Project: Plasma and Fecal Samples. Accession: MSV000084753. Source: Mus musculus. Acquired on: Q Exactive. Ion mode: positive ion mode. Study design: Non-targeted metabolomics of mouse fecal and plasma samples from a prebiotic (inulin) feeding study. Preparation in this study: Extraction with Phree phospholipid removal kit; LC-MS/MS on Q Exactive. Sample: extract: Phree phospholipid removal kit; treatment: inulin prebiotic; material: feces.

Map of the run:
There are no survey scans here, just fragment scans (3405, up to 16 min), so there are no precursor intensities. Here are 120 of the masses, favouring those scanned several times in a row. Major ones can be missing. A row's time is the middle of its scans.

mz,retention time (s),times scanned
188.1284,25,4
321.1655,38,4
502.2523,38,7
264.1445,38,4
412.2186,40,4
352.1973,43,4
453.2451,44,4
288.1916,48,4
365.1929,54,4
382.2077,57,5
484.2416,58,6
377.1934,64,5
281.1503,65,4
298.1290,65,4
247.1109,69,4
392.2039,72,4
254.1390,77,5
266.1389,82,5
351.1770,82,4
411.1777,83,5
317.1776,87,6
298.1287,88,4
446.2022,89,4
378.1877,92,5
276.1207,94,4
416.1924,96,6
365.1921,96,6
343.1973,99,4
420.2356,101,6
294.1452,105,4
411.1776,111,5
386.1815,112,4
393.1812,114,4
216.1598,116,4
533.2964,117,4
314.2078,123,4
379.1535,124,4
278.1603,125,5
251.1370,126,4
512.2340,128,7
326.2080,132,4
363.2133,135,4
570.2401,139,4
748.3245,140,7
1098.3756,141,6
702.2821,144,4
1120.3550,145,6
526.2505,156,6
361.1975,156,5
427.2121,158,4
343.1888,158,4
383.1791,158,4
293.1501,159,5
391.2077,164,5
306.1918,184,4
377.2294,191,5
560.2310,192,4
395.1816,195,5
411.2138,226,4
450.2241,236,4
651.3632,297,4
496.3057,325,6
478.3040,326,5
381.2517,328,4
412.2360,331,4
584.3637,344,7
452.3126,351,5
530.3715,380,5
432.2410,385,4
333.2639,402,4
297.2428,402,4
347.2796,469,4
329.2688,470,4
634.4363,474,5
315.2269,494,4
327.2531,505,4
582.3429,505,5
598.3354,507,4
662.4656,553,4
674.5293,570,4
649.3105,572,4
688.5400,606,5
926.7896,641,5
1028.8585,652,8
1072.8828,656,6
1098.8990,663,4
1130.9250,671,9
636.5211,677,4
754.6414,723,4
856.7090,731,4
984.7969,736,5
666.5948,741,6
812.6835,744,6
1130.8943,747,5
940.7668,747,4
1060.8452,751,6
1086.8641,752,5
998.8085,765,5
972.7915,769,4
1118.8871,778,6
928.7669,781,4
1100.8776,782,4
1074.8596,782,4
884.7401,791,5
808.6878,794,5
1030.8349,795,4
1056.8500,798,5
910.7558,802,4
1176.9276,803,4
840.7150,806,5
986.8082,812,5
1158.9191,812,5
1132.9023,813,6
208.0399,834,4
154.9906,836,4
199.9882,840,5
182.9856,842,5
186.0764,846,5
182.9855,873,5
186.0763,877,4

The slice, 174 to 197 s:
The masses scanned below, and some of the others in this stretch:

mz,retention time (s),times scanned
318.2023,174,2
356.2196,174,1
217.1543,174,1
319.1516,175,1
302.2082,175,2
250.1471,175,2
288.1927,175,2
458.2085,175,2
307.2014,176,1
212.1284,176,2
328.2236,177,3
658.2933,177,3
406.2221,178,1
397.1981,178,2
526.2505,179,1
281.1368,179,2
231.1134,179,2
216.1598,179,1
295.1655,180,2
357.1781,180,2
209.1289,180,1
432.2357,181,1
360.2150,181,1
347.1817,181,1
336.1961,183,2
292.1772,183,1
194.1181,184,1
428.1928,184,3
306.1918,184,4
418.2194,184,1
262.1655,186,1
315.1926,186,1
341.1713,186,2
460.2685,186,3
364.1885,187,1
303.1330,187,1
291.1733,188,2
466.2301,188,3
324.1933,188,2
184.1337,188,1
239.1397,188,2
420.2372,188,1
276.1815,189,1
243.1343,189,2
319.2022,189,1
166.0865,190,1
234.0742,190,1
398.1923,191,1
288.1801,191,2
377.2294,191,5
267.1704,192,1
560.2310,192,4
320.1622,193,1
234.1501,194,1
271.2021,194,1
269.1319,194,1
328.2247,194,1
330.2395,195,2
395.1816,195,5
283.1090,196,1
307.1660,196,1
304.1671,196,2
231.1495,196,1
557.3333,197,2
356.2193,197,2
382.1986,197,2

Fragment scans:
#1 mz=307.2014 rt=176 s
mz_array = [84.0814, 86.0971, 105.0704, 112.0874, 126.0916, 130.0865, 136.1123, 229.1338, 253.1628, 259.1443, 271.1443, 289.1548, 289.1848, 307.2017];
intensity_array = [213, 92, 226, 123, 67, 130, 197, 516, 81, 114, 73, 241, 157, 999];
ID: Ion C17H27N2O3+, likely [M+H]+ of C17H26N2O3; structure open. This scan alone may not settle the call.
Peak formulas, by exact mass:
84.0814: C5H10N+
86.0971: C5H12N+
105.0704: C8H9+
126.0916: C7H12NO+
130.0865: C6H12NO2+
136.1123: C9H14N+
229.1338: C14H17N2O+
259.1443: C15H19N2O2+
307.2017: precursor
Candidates for C17H26N2O3 [M+H]+, with the chance of each:
CC(=O)NC(CCCCNCCCc1ccccc1)C(=O)O (in silico), p=0.15
not listed, p=0.85

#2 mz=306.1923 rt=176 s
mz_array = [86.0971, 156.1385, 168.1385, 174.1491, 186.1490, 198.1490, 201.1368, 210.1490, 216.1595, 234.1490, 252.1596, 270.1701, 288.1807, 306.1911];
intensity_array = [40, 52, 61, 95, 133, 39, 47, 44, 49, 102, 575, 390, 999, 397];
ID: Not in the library, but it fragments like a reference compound (CC(CO)NC(C=O)C(O)C(O)C(O)CO) offset by +68.0626 = +C5H8. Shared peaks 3, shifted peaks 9. Formula C14H27NO6, [M+H]+. Treat the relationship as a lead only.
Peak formulas, by exact mass:
156.1385: C9H18NO+
168.1385: C10H18NO+
186.1490: C10H20NO2+
198.1490: C11H20NO2+
210.1490: C12H20NO2+
234.1490: C14H20NO2+
252.1596: C14H22NO3+ (3 H2O lost)
270.1701: C14H24NO4+ (2 H2O lost)
288.1807: C14H26NO5+ (H2O lost)
306.1911: precursor

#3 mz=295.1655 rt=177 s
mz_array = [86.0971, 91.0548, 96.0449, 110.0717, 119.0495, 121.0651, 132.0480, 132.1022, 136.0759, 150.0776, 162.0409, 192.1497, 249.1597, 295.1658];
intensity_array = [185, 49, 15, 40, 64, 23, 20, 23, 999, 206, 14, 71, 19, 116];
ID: Tentative: H-Tyr-Leu-OH (C15H22N2O4, [M+H]+), C(c1ccc(O)cc1)C(N)C(=O)NC(CC(C)C)C(=O)O, or a close isomer. Could also be H-Tyr-Ile-OH (CCC(C)C(NC(=O)C(N)Cc1ccc(O)cc1)C(=O)O).
Peak formulas, by exact mass:
86.0971: C5H12N+
91.0548: C7H7+
119.0495: C8H7O+
121.0651: C8H9O+
132.1022: C6H14NO2+
136.0759: C8H10NO+
249.1597: C14H21N2O2+ (CH2O2 lost)
295.1658: precursor

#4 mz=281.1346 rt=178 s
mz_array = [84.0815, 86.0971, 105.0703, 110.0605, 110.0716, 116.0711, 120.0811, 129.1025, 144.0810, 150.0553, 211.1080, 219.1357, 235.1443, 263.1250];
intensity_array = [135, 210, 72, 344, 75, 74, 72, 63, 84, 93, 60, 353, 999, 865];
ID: Losses from the precursor: H2O to 263.1250. Fragments with one fitting formula: 129.1025 C6H13N2O+, 116.0711 C5H10NO2+, 110.0716 C5H8N3+, 105.0703 C8H9+, 86.0971 C5H12N+, 84.0815 C5H10N+. Often a marker: 86.0971 (leucine or isoleucine immonium); isomers are possible.

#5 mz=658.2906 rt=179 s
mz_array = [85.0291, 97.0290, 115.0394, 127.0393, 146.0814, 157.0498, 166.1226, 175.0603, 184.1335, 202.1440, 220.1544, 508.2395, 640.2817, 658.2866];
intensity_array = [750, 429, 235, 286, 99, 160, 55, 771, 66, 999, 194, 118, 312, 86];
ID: Tentative formulas, best first: C25H49NNaO17+ 0.34. Losses from the precursor: H2O to 640.2817. Fragments with one fitting formula: 146.0814 C6H12NO3+, 127.0393 C6H7O3+, 115.0394 C5H7O3+, 97.0290 C5H5O2+, 85.0291 C4H5O2+.

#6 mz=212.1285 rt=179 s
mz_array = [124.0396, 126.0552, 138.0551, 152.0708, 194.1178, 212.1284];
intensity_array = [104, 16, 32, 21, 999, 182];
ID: Ion C11H18NO3+, likely [M+H]+ of C11H17NO3; structure open.
Peak formulas, by exact mass:
124.0396: C6H6NO2+ (C5H12O lost)
194.1178: C11H16NO2+ (H2O lost)
212.1284: precursor
Candidates for C11H17NO3 [M+H]+, with the chance of each:
isoproterenol, CC(C)NCC(O)c1ccc(O)c(O)c1, p=0.16
not listed, p=0.84

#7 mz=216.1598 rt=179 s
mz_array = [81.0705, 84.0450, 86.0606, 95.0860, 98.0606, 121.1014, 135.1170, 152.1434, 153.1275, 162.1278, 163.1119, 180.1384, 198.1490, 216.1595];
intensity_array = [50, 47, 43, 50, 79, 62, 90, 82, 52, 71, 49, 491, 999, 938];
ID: Ion C11H22NO3+, likely [M+H]+ of C11H21NO3; structure open.
Peak formulas, by exact mass:
81.0705: C6H9+
84.0450: C4H6NO+
86.0606: C4H8NO+
95.0860: C7H11+
98.0606: C5H8NO+
121.1014: C9H13+
135.1170: C10H15+
152.1434: C10H18N+ (CH2O2 + H2O lost)
153.1275: C10H17O+ (CH5NO2 lost)
162.1278: C11H16N+ (3 H2O lost)
163.1119: C11H15O+ (2 H2O + NH3 lost)
180.1384: C11H18NO+ (2 H2O lost)
198.1490: C11H20NO2+ (H2O lost)
216.1595: precursor

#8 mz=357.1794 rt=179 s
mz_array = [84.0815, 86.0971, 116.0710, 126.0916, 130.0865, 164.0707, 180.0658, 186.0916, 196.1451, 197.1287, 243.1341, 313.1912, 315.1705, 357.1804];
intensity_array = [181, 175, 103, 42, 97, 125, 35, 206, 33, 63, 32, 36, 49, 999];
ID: Composition C20H25N2O4+; not identified further.
Peak formulas, by exact mass:
84.0815: C5H10N+
86.0971: C5H12N+
116.0710: C5H10NO2+
126.0916: C7H12NO+
130.0865: C6H12NO2+
164.0707: C9H10NO2+
180.0658: C9H10NO3+
186.0916: C12H12NO+
197.1287: C10H17N2O2+
243.1341: C11H19N2O4+
313.1912: C19H25N2O2+ (CO2 lost)
315.1705: C18H23N2O3+ (C2H2O lost)
357.1804: precursor

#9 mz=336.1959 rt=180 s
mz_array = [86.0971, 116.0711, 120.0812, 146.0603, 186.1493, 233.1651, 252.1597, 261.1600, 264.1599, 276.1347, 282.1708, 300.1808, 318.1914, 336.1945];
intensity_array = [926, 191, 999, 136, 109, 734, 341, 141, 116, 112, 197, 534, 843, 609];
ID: Fragments with one fitting formula: 120.0812 C8H10N+, 116.0711 C5H10NO2+, 86.0971 C5H12N+. Often a marker: 120.0812 (phenylalanine immonium), 86.0971 (leucine or isoleucine immonium); isomers are possible.

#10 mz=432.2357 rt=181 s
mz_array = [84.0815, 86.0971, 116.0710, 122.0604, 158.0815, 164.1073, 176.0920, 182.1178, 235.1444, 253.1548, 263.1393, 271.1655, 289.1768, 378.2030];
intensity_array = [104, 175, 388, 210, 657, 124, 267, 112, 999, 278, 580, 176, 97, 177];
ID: Tentative formulas, best first: C19H34N3O8+ 0.10. Fragments with one fitting formula: 164.1073 C10H14NO+, 158.0815 C7H12NO3+, 122.0604 C7H8NO+, 116.0710 C5H10NO2+, 86.0971 C5H12N+, 84.0815 C5H10N+. Often a marker: 86.0971 (leucine or isoleucine immonium); isomers are possible.

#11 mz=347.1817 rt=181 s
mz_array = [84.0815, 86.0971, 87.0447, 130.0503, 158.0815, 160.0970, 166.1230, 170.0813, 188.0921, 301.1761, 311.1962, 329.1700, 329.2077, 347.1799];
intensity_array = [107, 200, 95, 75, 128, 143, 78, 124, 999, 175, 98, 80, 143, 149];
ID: Ion C15H27N2O7+, likely [M+H]+ of C15H26N2O7; structure open. Class: Carboxylic acids and derivatives.
Peak formulas, by exact mass:
84.0815: C5H10N+
86.0971: C5H12N+
87.0447: C4H7O2+
130.0503: C5H8NO3+
158.0815: C7H12NO3+
160.0970: C7H14NO3+
166.1230: C10H16NO+
170.0813: C8H12NO3+
188.0921: C8H14NO4+
301.1761: C14H25N2O5+ (CH2O2 lost)
329.1700: C15H25N2O6+ (H2O lost)
347.1799: precursor

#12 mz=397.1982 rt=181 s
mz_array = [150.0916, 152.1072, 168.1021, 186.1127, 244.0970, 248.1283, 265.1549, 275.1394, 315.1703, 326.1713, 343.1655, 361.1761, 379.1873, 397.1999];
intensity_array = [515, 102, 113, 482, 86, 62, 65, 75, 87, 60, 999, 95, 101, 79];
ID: Ion C19H29N2O7+, likely [M+H]+ of C19H28N2O7; structure open.
Peak formulas, by exact mass:
150.0916: C9H12NO+
152.1072: C9H14NO+
168.1021: C9H14NO2+
186.1127: C9H16NO3+
248.1283: C14H18NO3+
265.1549: C14H21N2O3+
275.1394: C15H19N2O3+
315.1703: C18H23N2O3+
343.1655: C19H23N2O4+ (3 H2O lost)
361.1761: C19H25N2O5+ (2 H2O lost)
379.1873: C19H27N2O6+ (H2O lost)
397.1999: precursor

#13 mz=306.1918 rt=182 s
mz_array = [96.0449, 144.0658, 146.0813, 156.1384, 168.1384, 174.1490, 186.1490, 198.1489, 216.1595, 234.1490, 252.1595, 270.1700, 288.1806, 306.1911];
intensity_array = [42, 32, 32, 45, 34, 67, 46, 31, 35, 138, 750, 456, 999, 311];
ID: Ion C14H28NO6+, likely [M+H]+ of C14H27NO6; structure open.
Peak formulas, by exact mass:
96.0449: C5H6NO+
156.1384: C9H18NO+
174.1490: C9H20NO2+
186.1490: C10H20NO2+
234.1490: C14H20NO2+
252.1595: C14H22NO3+ (3 H2O lost)
270.1700: C14H24NO4+ (2 H2O lost)
288.1806: C14H26NO5+ (H2O lost)
306.1911: precursor

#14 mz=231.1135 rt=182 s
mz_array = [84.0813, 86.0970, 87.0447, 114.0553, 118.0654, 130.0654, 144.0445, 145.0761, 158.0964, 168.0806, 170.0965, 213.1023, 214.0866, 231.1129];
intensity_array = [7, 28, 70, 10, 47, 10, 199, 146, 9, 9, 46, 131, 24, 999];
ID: Composition C13H15N2O2+; not identified further.
Peak formulas, by exact mass:
87.0447: C4H7O2+
114.0553: C5H8NO2+
118.0654: C8H8N+
130.0654: C9H8N+
144.0445: C9H6NO+ (C4H9NO lost)
145.0761: C9H9N2+ (C4H6O2 lost)
158.0964: C11H12N+ (C2H3NO2 lost)
168.0806: C12H10N+ (CH5NO2 lost)
170.0965: C12H12N+ (CH3NO2 lost)
213.1023: C13H13N2O+ (H2O lost)
214.0866: C13H12NO2+ (NH3 lost)
231.1129: precursor

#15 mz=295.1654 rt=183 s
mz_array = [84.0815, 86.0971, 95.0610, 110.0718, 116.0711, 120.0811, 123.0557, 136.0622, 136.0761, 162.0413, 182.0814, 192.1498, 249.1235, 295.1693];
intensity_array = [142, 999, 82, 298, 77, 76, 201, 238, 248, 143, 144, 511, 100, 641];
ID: Losses from the precursor: C2H6O to 249.1235. Fragments with one fitting formula: 136.0761 C8H10NO+, 136.0622 C5H6N5+, 123.0557 C6H7N2O+, 120.0811 C8H10N+, 116.0711 C5H10NO2+, 95.0610 C5H7N2+, 86.0971 C5H12N+, 84.0815 C5H10N+. Often a marker: 136.0761 (tyrosine immonium), 136.0622 (protonated adenine), 86.0971 (leucine or isoleucine immonium); isomers are possible.

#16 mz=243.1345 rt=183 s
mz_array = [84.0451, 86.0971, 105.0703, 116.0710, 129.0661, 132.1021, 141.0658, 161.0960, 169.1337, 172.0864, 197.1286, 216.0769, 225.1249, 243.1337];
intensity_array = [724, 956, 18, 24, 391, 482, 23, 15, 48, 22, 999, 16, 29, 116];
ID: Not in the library, but it fragments like Pyroglutamylvaline (CC(C)C(NC(=O)C1CCC(=O)N1)C(=O)O) offset by +14.0157 = +CH2. (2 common, 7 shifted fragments) So [M+H]+ of C11H18N2O4. Probably one more CH2 (methylated form or homolog); the site is not known. The formula is firmer than the structure.
Peak formulas, by exact mass:
84.0451: C4H6NO+
86.0971: C5H12N+
116.0710: C5H10NO2+
129.0661: C5H9N2O2+
132.1021: C6H14NO2+
169.1337: C9H17N2O+ (C2H2O3 lost)
197.1286: C10H17N2O2+ (CH2O2 lost)
225.1249: C11H17N2O3+ (H2O lost)
243.1337: precursor

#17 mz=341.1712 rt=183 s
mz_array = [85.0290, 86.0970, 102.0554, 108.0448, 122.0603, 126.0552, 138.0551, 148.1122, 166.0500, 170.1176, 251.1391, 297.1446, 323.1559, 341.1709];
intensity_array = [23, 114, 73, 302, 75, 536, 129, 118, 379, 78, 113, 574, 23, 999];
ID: Likely metal adduct ion.

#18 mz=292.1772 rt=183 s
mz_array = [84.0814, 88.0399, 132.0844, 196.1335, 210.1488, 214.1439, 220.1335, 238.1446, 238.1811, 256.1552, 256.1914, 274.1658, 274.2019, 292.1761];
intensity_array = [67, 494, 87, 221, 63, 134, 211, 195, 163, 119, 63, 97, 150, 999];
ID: Ion C13H27N2O3S+, likely [M+H]+ of C13H26N2O3S; structure open. Class: Carboxylic acids and derivatives. What was isolated is the M+1 isotope of that ion.

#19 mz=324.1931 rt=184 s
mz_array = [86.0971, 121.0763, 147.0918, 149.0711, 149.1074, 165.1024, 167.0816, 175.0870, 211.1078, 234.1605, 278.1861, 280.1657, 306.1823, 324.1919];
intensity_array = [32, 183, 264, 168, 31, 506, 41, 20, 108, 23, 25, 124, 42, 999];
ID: Ion C16H26N3O4+, likely [M+H]+ of C16H25N3O4; structure open.
Peak formulas, by exact mass:
86.0971: C5H12N+
121.0763: C7H9N2+
147.0918: C9H11N2+
149.0711: C8H9N2O+
149.1074: C9H13N2+
165.1024: C9H13N2O+
167.0816: C8H11N2O2+
211.1078: C10H15N2O3+
234.1605: C13H20N3O+ (C3H6O3 lost)
278.1861: C15H24N3O2+ (CH2O2 lost)
280.1657: C14H22N3O3+ (C2H4O lost)
306.1823: C16H24N3O3+ (H2O lost)
324.1919: precursor

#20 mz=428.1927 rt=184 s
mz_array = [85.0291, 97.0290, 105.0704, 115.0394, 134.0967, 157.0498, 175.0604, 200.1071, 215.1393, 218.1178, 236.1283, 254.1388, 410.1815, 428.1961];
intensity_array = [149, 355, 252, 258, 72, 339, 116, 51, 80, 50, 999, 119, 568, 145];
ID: Losses from the precursor: H2O to 410.1815. Fragments with one fitting formula: 134.0967 C9H12N+, 115.0394 C5H7O3+, 105.0704 C8H9+, 97.0290 C5H5O2+, 85.0291 C4H5O2+.

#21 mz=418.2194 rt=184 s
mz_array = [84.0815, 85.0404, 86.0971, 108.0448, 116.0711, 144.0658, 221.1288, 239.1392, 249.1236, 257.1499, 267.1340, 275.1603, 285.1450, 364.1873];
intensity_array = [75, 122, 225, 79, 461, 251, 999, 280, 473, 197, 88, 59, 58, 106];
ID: Tentative formulas, best first: C19H28N7O4+ 0.09. Losses from the precursor: 3 H2O to 364.1873. Fragments with one fitting formula: 144.0658 C6H10NO3+, 116.0711 C5H10NO2+, 108.0448 C6H6NO+, 86.0971 C5H12N+, 85.0404 C3H5N2O+, 84.0815 C5H10N+. Often a marker: 86.0971 (leucine or isoleucine immonium); isomers are possible.

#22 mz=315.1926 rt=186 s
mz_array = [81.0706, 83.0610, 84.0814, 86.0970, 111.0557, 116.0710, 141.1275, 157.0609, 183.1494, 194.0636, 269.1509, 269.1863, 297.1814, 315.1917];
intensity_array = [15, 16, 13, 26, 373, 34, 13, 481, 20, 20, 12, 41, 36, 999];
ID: Tentative composition C15H27N2O5+. This scan alone may not settle the call.
Peak formulas, by exact mass:
86.0970: C5H12N+
111.0557: C5H7N2O+
116.0710: C5H10NO2+
157.0609: C6H9N2O3+
183.1494: C10H19N2O+
269.1863: C14H25N2O3+ (CH2O2 lost)
297.1814: C15H25N2O4+ (H2O lost)
315.1917: precursor

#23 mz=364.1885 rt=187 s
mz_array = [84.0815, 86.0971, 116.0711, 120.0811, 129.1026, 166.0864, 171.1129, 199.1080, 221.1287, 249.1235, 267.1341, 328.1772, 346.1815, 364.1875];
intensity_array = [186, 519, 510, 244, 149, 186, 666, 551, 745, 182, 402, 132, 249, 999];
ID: Ion C18H26N3O5+, likely [M+H]+ of C18H25N3O5; structure open.
Peak formulas, by exact mass:
84.0815: C5H10N+
86.0971: C5H12N+
116.0711: C5H10NO2+
120.0811: C8H10N+
129.1026: C6H13N2O+
166.0864: C9H12NO2+
171.1129: C8H15N2O2+
199.1080: C9H15N2O3+
221.1287: C12H17N2O2+
249.1235: C13H17N2O3+
267.1341: C13H19N2O4+ (C5H7NO lost)
364.1875: precursor
Candidates for C18H25N3O5 [M+H]+, with the chance of each:
Pro-Thr-Phe, CC(O)C(NC(=O)C1CCCN1)C(=O)NC(Cc1ccccc1)C(=O)O, p=0.48
not listed, p=0.52

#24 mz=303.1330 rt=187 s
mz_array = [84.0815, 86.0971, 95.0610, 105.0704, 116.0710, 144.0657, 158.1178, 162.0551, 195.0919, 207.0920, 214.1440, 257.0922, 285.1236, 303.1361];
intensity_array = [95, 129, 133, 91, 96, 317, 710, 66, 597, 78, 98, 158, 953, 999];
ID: Ion C16H19N2O4+, likely [M+H]+ of C16H18N2O4; structure open. This scan alone may not settle the call.
Peak formulas, by exact mass:
84.0815: C5H10N+
86.0971: C5H12N+
95.0610: C5H7N2+
105.0704: C8H9+
116.0710: C5H10NO2+
144.0657: C6H10NO3+
162.0551: C9H8NO2+
195.0919: C13H11N2+
207.0920: C14H11N2+
257.0922: C14H13N2O3+ (C2H6O lost)
285.1236: C16H17N2O3+ (H2O lost)
303.1361: precursor
Candidates for C16H18N2O4 [M+H]+, with the chance of each:
Aspergillspin B, OCC(O)C(O)CC(O)c1nccc2c1[nH]c1ccccc12, p=0.43
not listed, p=0.57

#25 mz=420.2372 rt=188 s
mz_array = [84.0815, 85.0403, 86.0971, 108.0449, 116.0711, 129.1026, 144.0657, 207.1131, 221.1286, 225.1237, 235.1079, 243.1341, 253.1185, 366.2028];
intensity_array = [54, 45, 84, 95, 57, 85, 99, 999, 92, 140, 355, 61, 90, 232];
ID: Fragments with one fitting formula: 144.0657 C6H10NO3+, 129.1026 C6H13N2O+, 116.0711 C5H10NO2+, 108.0449 C6H6NO+, 86.0971 C5H12N+, 84.0815 C5H10N+.

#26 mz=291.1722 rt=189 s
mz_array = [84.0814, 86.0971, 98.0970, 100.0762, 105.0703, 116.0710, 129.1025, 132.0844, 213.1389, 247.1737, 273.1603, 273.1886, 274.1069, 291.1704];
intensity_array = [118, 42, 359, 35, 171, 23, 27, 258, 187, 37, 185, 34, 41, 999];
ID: Ion C16H23N2O3+, likely [M+H]+ of C16H22N2O3; structure open.
Peak formulas, by exact mass:
84.0814: C5H10N+
86.0971: C5H12N+
98.0970: C6H12N+
100.0762: C5H10NO+
105.0703: C8H9+
116.0710: C5H10NO2+
129.1025: C6H13N2O+
213.1389: C14H17N2+ (C2H6O3 lost)
273.1603: C16H21N2O2+ (H2O lost)
291.1704: precursor

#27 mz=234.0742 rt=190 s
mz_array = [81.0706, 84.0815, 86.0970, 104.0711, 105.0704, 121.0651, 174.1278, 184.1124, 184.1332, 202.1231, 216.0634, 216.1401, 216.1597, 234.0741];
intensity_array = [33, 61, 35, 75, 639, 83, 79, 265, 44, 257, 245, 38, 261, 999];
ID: Tentative composition C10H13NNaO4+. Another ion of the same compound would help confirm this.
Peak formulas, by exact mass:
81.0706: C6H9+
84.0815: C5H10N+
104.0711: C4H10NO2+
105.0704: C8H9+
121.0651: C8H9O+
216.0634: C10H11NNaO3+ (H2O lost)
234.0741: precursor

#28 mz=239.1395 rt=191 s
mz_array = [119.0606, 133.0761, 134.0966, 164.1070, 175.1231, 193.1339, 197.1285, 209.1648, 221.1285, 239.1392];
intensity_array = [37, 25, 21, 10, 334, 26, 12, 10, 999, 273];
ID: Ion C12H19N2O3+, likely [M+H]+ of C12H18N2O3; structure open.
Peak formulas, by exact mass:
175.1231: C11H15N2+ (CH2O2 + H2O lost)
221.1285: C12H17N2O2+ (H2O lost)
239.1392: precursor

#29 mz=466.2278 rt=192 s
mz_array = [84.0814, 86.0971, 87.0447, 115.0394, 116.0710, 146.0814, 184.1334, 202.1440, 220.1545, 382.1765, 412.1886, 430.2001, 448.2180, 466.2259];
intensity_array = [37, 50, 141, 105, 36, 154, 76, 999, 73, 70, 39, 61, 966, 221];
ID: Formula only (level 4): C20H35NO11, [M+H]+.
Peak formulas, by exact mass:
86.0971: C5H12N+
87.0447: C4H7O2+
115.0394: C5H7O3+
146.0814: C6H12NO3+
184.1334: C10H18NO2+
202.1440: C10H20NO3+
220.1545: C10H22NO4+
448.2180: C20H34NO10+ (H2O lost)
466.2259: precursor

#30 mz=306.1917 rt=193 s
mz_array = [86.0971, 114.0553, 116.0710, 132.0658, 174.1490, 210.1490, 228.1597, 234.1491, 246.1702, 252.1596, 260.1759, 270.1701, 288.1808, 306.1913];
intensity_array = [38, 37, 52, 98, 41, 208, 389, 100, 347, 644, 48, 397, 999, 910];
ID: Tentative composition C14H28NO6+.
Peak formulas, by exact mass:
116.0710: C5H10NO2+
132.0658: C5H10NO3+
174.1490: C9H20NO2+
210.1490: C12H20NO2+
228.1597: C12H22NO3+ (C2H6O3 lost)
234.1491: C14H20NO2+
246.1702: C12H24NO4+ (C2H4O2 lost)
252.1596: C14H22NO3+ (3 H2O lost)
270.1701: C14H24NO4+ (2 H2O lost)
288.1808: C14H26NO5+ (H2O lost)
306.1913: precursor

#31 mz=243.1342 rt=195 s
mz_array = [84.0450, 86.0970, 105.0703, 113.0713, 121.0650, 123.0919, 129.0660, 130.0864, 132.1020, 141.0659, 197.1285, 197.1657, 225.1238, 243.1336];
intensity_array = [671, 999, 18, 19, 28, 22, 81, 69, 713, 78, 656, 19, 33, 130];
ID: Ion C11H19N2O4+, likely [M+H]+ of C11H18N2O4; structure open. Class: Carboxylic acids and derivatives.
Peak formulas, by exact mass:
84.0450: C4H6NO+
86.0970: C5H12N+
129.0660: C5H9N2O2+
130.0864: C6H12NO2+
132.1020: C6H14NO2+
141.0659: C6H9N2O2+
197.1285: C10H17N2O2+ (CH2O2 lost)
243.1336: precursor
Candidates for C11H18N2O4 [M+H]+, with the chance of each:
3-(5-butan-2-yl-3,6-dioxopiperazin-2-yl)propanoic acid, CCC(C)C1NC(=O)C(CCC(=O)O)NC1=O, p=0.04
PyroglutamylIsoleucine, CCC(C)C(NC(=O)C1CCC(=O)N1)C(=O)O, p=0.04
Pyroglutamylleucine, CC(C)CC(NC(=O)C1CCC(=O)N1)C(=O)O, p=0.04
not listed, p=0.88

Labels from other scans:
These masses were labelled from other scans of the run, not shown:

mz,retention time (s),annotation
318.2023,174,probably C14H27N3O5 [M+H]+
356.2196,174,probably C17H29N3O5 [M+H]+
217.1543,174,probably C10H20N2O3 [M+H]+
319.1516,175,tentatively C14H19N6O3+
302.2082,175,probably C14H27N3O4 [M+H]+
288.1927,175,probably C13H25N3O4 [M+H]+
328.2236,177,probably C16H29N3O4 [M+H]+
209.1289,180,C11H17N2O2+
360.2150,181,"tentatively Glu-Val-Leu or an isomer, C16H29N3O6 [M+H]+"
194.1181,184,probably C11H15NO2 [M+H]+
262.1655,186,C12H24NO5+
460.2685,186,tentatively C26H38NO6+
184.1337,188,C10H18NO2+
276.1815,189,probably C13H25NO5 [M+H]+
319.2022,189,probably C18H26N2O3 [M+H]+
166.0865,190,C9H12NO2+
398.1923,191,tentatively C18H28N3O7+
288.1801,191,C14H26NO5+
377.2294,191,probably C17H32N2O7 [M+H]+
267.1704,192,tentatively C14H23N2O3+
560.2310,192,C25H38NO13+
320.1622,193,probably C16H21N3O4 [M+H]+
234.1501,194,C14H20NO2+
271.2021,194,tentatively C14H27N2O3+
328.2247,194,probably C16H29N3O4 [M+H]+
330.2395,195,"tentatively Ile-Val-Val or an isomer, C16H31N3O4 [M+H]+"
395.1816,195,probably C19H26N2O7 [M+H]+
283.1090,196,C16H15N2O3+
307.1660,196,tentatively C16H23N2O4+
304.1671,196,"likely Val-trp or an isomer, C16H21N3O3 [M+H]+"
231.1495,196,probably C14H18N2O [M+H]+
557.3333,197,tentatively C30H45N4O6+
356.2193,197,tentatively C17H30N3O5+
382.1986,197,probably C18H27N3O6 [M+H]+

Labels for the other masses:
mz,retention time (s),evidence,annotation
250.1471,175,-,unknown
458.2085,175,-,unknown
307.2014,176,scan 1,probably C17H26N2O3 [M+H]+
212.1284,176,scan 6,probably C11H17NO3 [M+H]+
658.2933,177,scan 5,unknown
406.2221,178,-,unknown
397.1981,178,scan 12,probably C19H28N2O7 [M+H]+
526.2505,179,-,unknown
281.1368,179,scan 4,unknown
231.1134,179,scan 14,C13H15N2O2+
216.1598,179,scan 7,probably C11H21NO3 [M+H]+
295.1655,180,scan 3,"tentatively H-Tyr-Leu-OH or an isomer, C15H22N2O4 [M+H]+"
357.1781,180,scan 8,C20H25N2O4+
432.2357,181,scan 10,unknown
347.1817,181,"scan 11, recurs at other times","probably C15H26N2O7 [M+H]+ (perhaps background, or a peak's tail)"
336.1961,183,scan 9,unknown
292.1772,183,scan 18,perhaps an isotope peak of C13H27N2O3S+
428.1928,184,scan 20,unknown
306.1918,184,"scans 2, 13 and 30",probably C14H27NO6 [M+H]+
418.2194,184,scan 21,unknown
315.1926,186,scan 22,tentatively C15H27N2O5+
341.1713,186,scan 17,probably a metal adduct ion
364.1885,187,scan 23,probably C18H25N3O5 [M+H]+
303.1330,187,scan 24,probably C16H18N2O4 [M+H]+
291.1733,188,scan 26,probably C16H22N2O3 [M+H]+
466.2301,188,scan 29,probably C20H35NO11 [M+H]+
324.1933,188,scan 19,probably C16H25N3O4 [M+H]+
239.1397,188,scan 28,probably C12H18N2O3 [M+H]+
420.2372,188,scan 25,unknown
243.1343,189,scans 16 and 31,probably C11H18N2O4 [M+H]+
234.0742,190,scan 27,tentatively C10H13NNaO4+
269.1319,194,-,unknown